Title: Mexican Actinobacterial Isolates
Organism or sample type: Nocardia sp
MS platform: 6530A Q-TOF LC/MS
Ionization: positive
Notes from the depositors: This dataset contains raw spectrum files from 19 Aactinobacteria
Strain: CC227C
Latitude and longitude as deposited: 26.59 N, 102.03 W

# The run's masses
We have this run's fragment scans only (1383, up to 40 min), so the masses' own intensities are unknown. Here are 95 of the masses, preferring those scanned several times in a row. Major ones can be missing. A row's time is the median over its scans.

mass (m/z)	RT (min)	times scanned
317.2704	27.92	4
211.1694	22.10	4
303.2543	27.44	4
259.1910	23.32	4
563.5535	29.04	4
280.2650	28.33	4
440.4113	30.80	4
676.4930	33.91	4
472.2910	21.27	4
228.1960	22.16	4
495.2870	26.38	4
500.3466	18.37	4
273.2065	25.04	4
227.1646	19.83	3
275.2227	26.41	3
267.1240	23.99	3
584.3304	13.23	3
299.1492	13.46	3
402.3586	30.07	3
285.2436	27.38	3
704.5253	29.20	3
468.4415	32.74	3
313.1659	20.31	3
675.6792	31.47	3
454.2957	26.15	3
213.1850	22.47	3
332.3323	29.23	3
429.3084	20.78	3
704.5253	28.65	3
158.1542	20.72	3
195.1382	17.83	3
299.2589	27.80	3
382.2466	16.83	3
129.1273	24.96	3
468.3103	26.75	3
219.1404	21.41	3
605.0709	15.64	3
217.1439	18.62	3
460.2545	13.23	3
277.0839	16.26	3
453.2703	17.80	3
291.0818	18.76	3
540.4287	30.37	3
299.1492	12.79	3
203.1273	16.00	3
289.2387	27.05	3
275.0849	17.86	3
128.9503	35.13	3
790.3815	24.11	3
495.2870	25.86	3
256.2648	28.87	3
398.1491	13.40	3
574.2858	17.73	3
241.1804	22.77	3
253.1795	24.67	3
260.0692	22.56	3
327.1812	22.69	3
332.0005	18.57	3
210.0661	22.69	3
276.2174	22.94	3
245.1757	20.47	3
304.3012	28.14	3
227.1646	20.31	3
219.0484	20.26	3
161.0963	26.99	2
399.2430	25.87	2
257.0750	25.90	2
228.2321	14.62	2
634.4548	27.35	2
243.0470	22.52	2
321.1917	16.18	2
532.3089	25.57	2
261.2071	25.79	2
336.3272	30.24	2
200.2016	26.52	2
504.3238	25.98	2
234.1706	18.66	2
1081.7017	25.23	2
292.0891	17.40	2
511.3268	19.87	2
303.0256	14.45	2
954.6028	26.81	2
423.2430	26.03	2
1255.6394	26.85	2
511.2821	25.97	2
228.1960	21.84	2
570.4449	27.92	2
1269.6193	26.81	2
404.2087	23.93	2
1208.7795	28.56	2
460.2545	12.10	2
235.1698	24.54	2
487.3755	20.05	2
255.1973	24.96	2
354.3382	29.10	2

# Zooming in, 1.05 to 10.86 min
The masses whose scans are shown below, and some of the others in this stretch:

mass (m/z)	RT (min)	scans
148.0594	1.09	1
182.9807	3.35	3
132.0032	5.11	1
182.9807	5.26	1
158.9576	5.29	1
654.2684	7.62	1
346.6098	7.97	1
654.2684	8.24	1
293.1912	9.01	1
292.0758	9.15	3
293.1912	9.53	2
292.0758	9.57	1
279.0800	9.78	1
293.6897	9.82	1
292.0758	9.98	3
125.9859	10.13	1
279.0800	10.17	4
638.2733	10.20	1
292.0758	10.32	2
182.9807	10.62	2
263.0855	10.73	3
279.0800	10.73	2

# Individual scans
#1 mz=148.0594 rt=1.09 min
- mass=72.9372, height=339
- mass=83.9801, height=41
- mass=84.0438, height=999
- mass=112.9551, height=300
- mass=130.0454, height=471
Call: [M+H]+ of C5H9NO4; best candidate, uncertain: glutamic acid, NC(CCC(=O)O)C(=O)O.

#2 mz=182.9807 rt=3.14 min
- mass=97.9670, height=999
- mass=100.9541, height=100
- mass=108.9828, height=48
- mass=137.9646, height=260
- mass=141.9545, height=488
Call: Reads as inorganic or metal-containing ion. This scan alone may not settle the call. Estimated probability 0.76.

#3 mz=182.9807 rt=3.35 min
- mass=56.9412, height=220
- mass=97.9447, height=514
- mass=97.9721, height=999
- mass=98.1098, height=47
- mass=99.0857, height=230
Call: Reads as inorganic or metal-containing ion. This scan alone may not settle the call. Estimated probability 0.77.

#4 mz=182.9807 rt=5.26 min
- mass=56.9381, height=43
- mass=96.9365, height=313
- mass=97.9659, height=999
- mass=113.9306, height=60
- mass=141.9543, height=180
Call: Reads as inorganic or metal-containing ion. Estimated probability 0.80.

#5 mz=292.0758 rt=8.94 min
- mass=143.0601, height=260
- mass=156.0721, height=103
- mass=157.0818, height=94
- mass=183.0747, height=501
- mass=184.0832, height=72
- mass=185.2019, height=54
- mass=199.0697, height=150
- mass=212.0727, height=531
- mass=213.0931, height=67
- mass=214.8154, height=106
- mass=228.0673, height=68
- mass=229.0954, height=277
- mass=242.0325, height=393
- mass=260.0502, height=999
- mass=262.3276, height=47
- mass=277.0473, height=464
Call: [M+H]+ of C13H13N3O3S; best candidate, uncertain: Pyrisulfoxin A, COc1cc(-c2ccccn2)nc(C=NO)c1[S+](C)[O-]. This scan alone may not settle the call. Estimated probability 0.59.
Possible structures for C13H13N3O3S [M+H]+ (probability): Pyrisulfoxin A, COc1cc(-c2ccccn2)nc(C=NO)c1[S+](C)[O-] (59%); COSc1c(OC)cc(-c2ccccn2)nc1C=NO (4%); not listed (37%)
Fragment ions: 260.0502 C12H10N3O2S+ loss of CH4O; 229.0954 C13H13N2O2+ loss of HNOS; 183.0747 C8H11N2O3+ loss of C5H3NS; 143.0601 C9H7N2+ loss of C4H7NO3S

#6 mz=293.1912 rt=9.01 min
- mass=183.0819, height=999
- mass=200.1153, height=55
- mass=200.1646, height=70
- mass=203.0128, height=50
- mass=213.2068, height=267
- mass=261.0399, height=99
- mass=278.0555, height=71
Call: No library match. Formula candidates: C21H25O+ 0.44.

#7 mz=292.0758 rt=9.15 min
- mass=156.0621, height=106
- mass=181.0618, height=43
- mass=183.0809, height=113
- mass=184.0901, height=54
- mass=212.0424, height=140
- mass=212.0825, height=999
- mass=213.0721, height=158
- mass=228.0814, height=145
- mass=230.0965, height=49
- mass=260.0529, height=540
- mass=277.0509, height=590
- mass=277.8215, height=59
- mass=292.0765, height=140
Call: [M+H]+ of C13H13N3O3S; best candidate, uncertain: Pyrisulfoxin A, COc1cc(-c2ccccn2)nc(C=NO)c1[S+](C)[O-]. This scan alone may not settle the call. Estimated probability 0.59.
Possible structures for C13H13N3O3S [M+H]+ (probability): Pyrisulfoxin A, COc1cc(-c2ccccn2)nc(C=NO)c1[S+](C)[O-] (59%); COSc1c(OC)cc(-c2ccccn2)nc1C=NO (4%); not listed (37%)
Fragment ions: 292.0765 C13H14N3O3S+ precursor; 181.0618 C8H9N2O3+ loss of C5H5NS

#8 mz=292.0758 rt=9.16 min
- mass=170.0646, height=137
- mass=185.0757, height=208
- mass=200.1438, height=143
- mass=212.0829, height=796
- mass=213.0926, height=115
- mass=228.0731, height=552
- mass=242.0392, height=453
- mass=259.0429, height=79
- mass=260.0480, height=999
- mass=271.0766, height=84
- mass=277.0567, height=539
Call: [M+H]+ of C13H13N3O3S; a weak lead is Pyrisulfoxin A, COc1cc(-c2ccccn2)nc(C=NO)c1[S+](C)[O-] or something close to it. Estimated probability 0.52.
Possible structures for C13H13N3O3S [M+H]+ (probability): Pyrisulfoxin A, COc1cc(-c2ccccn2)nc(C=NO)c1[S+](C)[O-] (37%); COSc1c(OC)cc(-c2ccccn2)nc1C=NO (5%); not listed (58%)
Fragment ions: 260.0480 C12H10N3O2S+ loss of CH4O; 242.0392 C12H8N3OS+

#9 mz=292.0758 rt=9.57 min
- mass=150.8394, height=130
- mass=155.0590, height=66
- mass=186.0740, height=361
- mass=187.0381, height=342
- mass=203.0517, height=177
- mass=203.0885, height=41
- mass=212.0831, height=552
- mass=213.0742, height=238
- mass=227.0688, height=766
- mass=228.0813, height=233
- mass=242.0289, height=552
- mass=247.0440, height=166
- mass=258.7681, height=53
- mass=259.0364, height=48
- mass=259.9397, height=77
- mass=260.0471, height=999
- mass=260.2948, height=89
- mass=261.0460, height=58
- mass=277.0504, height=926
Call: [M+H]+ of C13H13N3O3S; best candidate, uncertain: Pyrisulfoxin A, COc1cc(-c2ccccn2)nc(C=NO)c1[S+](C)[O-]. This scan alone may not settle the call. Estimated probability 0.55.
Possible structures for C13H13N3O3S [M+H]+ (probability): Pyrisulfoxin A, COc1cc(-c2ccccn2)nc(C=NO)c1[S+](C)[O-] (55%); COSc1c(OC)cc(-c2ccccn2)nc1C=NO (4%); not listed (41%)
Fragment ions: 260.0471 C12H10N3O2S+ loss of CH4O; 203.0517 C12H11OS+ loss of CH3N3O2; 187.0381 C11H7O3+ loss of C2H7N3S; 155.0590 C10H7N2+ loss of C3H7NO3S

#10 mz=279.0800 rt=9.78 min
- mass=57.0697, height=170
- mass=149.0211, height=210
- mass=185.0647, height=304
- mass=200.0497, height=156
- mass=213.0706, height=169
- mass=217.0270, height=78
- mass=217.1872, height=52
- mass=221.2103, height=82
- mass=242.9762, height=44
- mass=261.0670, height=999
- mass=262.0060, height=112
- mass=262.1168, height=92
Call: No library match. Formula: undetermined. Neutral losses: H2O to 261.0670. Low-mass fragments fit 57.0697 C4H9+.

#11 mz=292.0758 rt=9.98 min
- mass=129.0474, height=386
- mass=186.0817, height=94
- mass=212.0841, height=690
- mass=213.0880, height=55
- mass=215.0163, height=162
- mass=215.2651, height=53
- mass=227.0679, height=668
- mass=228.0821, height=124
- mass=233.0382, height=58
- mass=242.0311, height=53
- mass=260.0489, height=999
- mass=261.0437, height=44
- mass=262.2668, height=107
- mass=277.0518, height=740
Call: [M+H]+ of C13H13N3O3S; a weak lead is Pyrisulfoxin A, COc1cc(-c2ccccn2)nc(C=NO)c1[S+](C)[O-] or something close to it. Estimated probability 0.52.
Possible structures for C13H13N3O3S [M+H]+ (probability): Pyrisulfoxin A, COc1cc(-c2ccccn2)nc(C=NO)c1[S+](C)[O-] (30%); not listed (70%)
Fragment ions: 260.0489 C12H10N3O2S+ loss of CH4O; 233.0382 C11H9N2O2S+ loss of C2H5NO; 215.0163 C12H7O2S+ loss of CH7N3O; 129.0474 C5H9N2S+ loss of C8H5NO3

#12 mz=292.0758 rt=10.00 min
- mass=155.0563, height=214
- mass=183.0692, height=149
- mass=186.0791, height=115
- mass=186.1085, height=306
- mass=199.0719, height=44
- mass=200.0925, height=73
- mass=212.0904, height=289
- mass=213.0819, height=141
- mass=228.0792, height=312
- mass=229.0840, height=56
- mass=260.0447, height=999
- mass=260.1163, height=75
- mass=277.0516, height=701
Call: Best ion formula, uncertain: C13H14N3O3S+. This scan alone may not settle the call. Some main peaks are unassigned, so the spectrum may be mixed.

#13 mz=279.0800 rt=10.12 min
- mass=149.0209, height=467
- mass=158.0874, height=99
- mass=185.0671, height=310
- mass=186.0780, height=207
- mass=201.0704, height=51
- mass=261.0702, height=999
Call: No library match. Formula candidates: C9H15N2O8+ 0.33. Neutral losses: H2O to 261.0702.

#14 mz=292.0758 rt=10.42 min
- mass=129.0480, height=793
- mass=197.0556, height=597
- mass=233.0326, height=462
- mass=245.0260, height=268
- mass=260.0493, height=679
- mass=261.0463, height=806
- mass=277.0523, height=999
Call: Ion C13H14N3O3S+, likely [M+H]+ of C13H13N3O3S; structure open. This scan alone may not settle the call. Estimated probability 0.82.
Possible structures for C13H13N3O3S [M+H]+ (probability): Pyrisulfoxin A, COc1cc(-c2ccccn2)nc(C=NO)c1[S+](C)[O-] (40%); not listed (60%)
Fragment ions: 260.0493 C12H10N3O2S+ loss of CH4O; 129.0480 C5H9N2S+ loss of C8H5NO3

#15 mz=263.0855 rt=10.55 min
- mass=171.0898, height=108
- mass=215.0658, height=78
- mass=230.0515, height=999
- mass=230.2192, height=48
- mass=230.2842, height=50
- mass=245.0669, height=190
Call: Ion C13H15N2O2S+, likely [M+H]+ of C13H14N2O2S; structure open. Estimated probability 0.88.
Possible structures for C13H14N2O2S [M+H]+ (probability): COc1cc(-c2ccccn2)nc(CO)c1SC (46%); not listed (54%)
Fragment ions: 215.0658 C12H11N2S+ loss of CH4O2; 171.0898 C11H11N2+ loss of C2H4O2S

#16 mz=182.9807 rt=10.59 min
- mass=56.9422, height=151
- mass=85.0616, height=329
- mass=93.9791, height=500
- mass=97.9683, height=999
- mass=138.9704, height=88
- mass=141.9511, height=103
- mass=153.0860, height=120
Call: Reads as inorganic or metal-containing ion. This scan alone may not settle the call. Estimated probability 0.77.

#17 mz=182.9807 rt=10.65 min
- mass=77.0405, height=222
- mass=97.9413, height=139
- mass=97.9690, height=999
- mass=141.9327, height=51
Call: Reads as inorganic or metal-containing ion. This scan alone may not settle the call. Estimated probability 0.76.

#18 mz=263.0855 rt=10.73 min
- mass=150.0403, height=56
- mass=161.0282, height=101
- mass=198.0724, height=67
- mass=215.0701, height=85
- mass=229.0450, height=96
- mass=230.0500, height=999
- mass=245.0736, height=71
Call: Ion C13H15N2O2S+, likely [M+H]+ of C13H14N2O2S; structure open. Estimated probability 0.87.
Possible structures for C13H14N2O2S [M+H]+ (probability): COc1cc(-c2ccccn2)nc(CO)c1SC (46%); not listed (54%)
Fragment ions: 245.0736 C13H13N2OS+ loss of H2O; 229.0450 C12H9N2OS+

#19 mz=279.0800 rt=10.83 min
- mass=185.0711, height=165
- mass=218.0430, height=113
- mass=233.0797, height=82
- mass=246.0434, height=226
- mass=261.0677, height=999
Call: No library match. Formula candidates: C14H16O4P+ 0.58; C13H15N2O3S+ 0.42. The first would be C14H15O4P as [M+H]+. Neutral losses: H2O to 261.0677.

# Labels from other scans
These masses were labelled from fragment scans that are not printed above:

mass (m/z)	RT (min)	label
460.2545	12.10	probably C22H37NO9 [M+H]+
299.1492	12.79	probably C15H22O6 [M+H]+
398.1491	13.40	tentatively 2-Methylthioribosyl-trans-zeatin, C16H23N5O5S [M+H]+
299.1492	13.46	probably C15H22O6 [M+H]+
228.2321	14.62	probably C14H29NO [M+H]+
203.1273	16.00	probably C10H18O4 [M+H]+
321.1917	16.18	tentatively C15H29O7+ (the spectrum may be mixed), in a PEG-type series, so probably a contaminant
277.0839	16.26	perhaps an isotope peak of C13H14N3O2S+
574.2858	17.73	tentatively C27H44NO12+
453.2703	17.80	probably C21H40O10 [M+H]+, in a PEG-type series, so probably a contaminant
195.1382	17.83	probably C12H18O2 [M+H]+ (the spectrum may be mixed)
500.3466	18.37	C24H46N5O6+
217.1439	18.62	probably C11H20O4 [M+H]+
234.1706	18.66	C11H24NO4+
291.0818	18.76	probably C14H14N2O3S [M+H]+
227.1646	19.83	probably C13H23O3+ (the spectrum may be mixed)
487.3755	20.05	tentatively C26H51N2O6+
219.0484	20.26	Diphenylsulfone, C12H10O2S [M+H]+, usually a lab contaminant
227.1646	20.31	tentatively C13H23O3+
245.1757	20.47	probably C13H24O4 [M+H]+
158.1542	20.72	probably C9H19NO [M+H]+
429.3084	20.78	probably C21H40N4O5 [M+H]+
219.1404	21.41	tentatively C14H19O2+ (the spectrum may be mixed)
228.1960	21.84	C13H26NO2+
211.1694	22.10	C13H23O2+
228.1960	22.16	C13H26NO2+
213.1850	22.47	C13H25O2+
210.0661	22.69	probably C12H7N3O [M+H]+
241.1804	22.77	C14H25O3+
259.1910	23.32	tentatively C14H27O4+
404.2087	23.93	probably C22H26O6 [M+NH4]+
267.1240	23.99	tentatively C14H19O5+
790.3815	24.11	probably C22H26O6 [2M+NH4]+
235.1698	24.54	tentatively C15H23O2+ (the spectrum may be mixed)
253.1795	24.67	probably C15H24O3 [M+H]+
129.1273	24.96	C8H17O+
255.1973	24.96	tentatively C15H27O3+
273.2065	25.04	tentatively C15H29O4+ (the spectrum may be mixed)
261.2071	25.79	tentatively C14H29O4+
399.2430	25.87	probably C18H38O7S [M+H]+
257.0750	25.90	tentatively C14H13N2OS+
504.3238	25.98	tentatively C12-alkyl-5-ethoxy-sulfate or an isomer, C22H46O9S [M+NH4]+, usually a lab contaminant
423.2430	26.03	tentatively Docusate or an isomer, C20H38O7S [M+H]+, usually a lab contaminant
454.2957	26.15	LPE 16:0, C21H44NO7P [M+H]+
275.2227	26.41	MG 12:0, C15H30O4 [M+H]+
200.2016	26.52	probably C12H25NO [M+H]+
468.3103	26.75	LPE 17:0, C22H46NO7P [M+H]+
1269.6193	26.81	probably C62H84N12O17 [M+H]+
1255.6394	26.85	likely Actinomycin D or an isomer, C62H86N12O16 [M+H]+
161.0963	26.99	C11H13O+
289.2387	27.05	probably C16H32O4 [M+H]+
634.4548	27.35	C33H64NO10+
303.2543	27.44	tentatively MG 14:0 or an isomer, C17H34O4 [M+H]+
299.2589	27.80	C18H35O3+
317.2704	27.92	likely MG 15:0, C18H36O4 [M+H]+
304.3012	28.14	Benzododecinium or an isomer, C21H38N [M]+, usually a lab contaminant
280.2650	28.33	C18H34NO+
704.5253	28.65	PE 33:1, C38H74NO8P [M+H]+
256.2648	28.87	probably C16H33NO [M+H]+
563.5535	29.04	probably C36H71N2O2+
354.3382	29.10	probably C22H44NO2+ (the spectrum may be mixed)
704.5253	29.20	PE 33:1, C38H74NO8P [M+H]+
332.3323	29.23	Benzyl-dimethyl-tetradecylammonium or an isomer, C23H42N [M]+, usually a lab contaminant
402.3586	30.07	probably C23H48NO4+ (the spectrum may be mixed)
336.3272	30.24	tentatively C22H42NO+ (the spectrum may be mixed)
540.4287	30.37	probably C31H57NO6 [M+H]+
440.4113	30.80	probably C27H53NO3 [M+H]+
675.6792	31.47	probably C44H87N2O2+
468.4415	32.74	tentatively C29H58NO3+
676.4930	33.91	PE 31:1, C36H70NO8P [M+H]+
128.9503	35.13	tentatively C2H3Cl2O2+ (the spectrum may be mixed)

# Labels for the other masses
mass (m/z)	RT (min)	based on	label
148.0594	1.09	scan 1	tentatively glutamic acid, C5H9NO4 [M+H]+
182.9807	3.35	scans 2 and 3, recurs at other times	probably an inorganic or metal-containing ion (perhaps background, or a peak's tail)
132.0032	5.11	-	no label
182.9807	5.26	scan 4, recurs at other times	probably an inorganic or metal-containing ion (perhaps background, or a peak's tail)
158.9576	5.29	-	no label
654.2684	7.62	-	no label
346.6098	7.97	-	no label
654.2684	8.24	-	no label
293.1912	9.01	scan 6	no label
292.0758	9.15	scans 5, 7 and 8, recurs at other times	tentatively Pyrisulfoxin A, C13H13N3O3S [M+H]+ (perhaps background, or a peak's tail)
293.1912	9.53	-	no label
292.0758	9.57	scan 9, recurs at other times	tentatively Pyrisulfoxin A, C13H13N3O3S [M+H]+ (perhaps background, or a peak's tail)
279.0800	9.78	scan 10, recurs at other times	no label (perhaps background, or a peak's tail)
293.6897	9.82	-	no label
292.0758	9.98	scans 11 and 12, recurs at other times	tentatively Pyrisulfoxin A or an isomer, C13H13N3O3S [M+H]+ (perhaps background, or a peak's tail)
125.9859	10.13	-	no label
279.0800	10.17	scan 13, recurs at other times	no label (perhaps background, or a peak's tail)
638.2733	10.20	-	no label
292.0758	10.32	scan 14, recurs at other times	probably C13H13N3O3S [M+H]+ (perhaps background, or a peak's tail)
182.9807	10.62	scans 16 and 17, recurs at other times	probably an inorganic or metal-containing ion (perhaps background, or a peak's tail)
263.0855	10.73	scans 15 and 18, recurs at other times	probably C13H14N2O2S [M+H]+ (perhaps background, or a peak's tail)
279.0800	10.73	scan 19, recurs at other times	no label (perhaps background, or a peak's tail)
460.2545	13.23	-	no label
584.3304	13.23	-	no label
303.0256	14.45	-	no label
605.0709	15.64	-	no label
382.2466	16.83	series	likely a PEG-type polymer or detergent, one of a series 44.026 Da apart in neutral mass
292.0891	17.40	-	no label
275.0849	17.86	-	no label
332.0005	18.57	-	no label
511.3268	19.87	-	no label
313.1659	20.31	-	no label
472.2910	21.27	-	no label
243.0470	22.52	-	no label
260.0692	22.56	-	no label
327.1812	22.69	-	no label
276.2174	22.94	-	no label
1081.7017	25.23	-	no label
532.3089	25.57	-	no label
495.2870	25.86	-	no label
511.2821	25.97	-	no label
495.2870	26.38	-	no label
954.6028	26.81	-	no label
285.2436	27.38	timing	probably [M+H-H2O]+ of the molecule that gives 303.2543 (tentatively MG 14:0 or an isomer)
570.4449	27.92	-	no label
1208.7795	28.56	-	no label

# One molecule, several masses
- At 27.44 min, 2 masses probably come from one molecule, tentatively MG 14:0 or an isomer (C17H34O4): 303.2543 [M+H]+ and 285.2436 [M+H-H2O]+.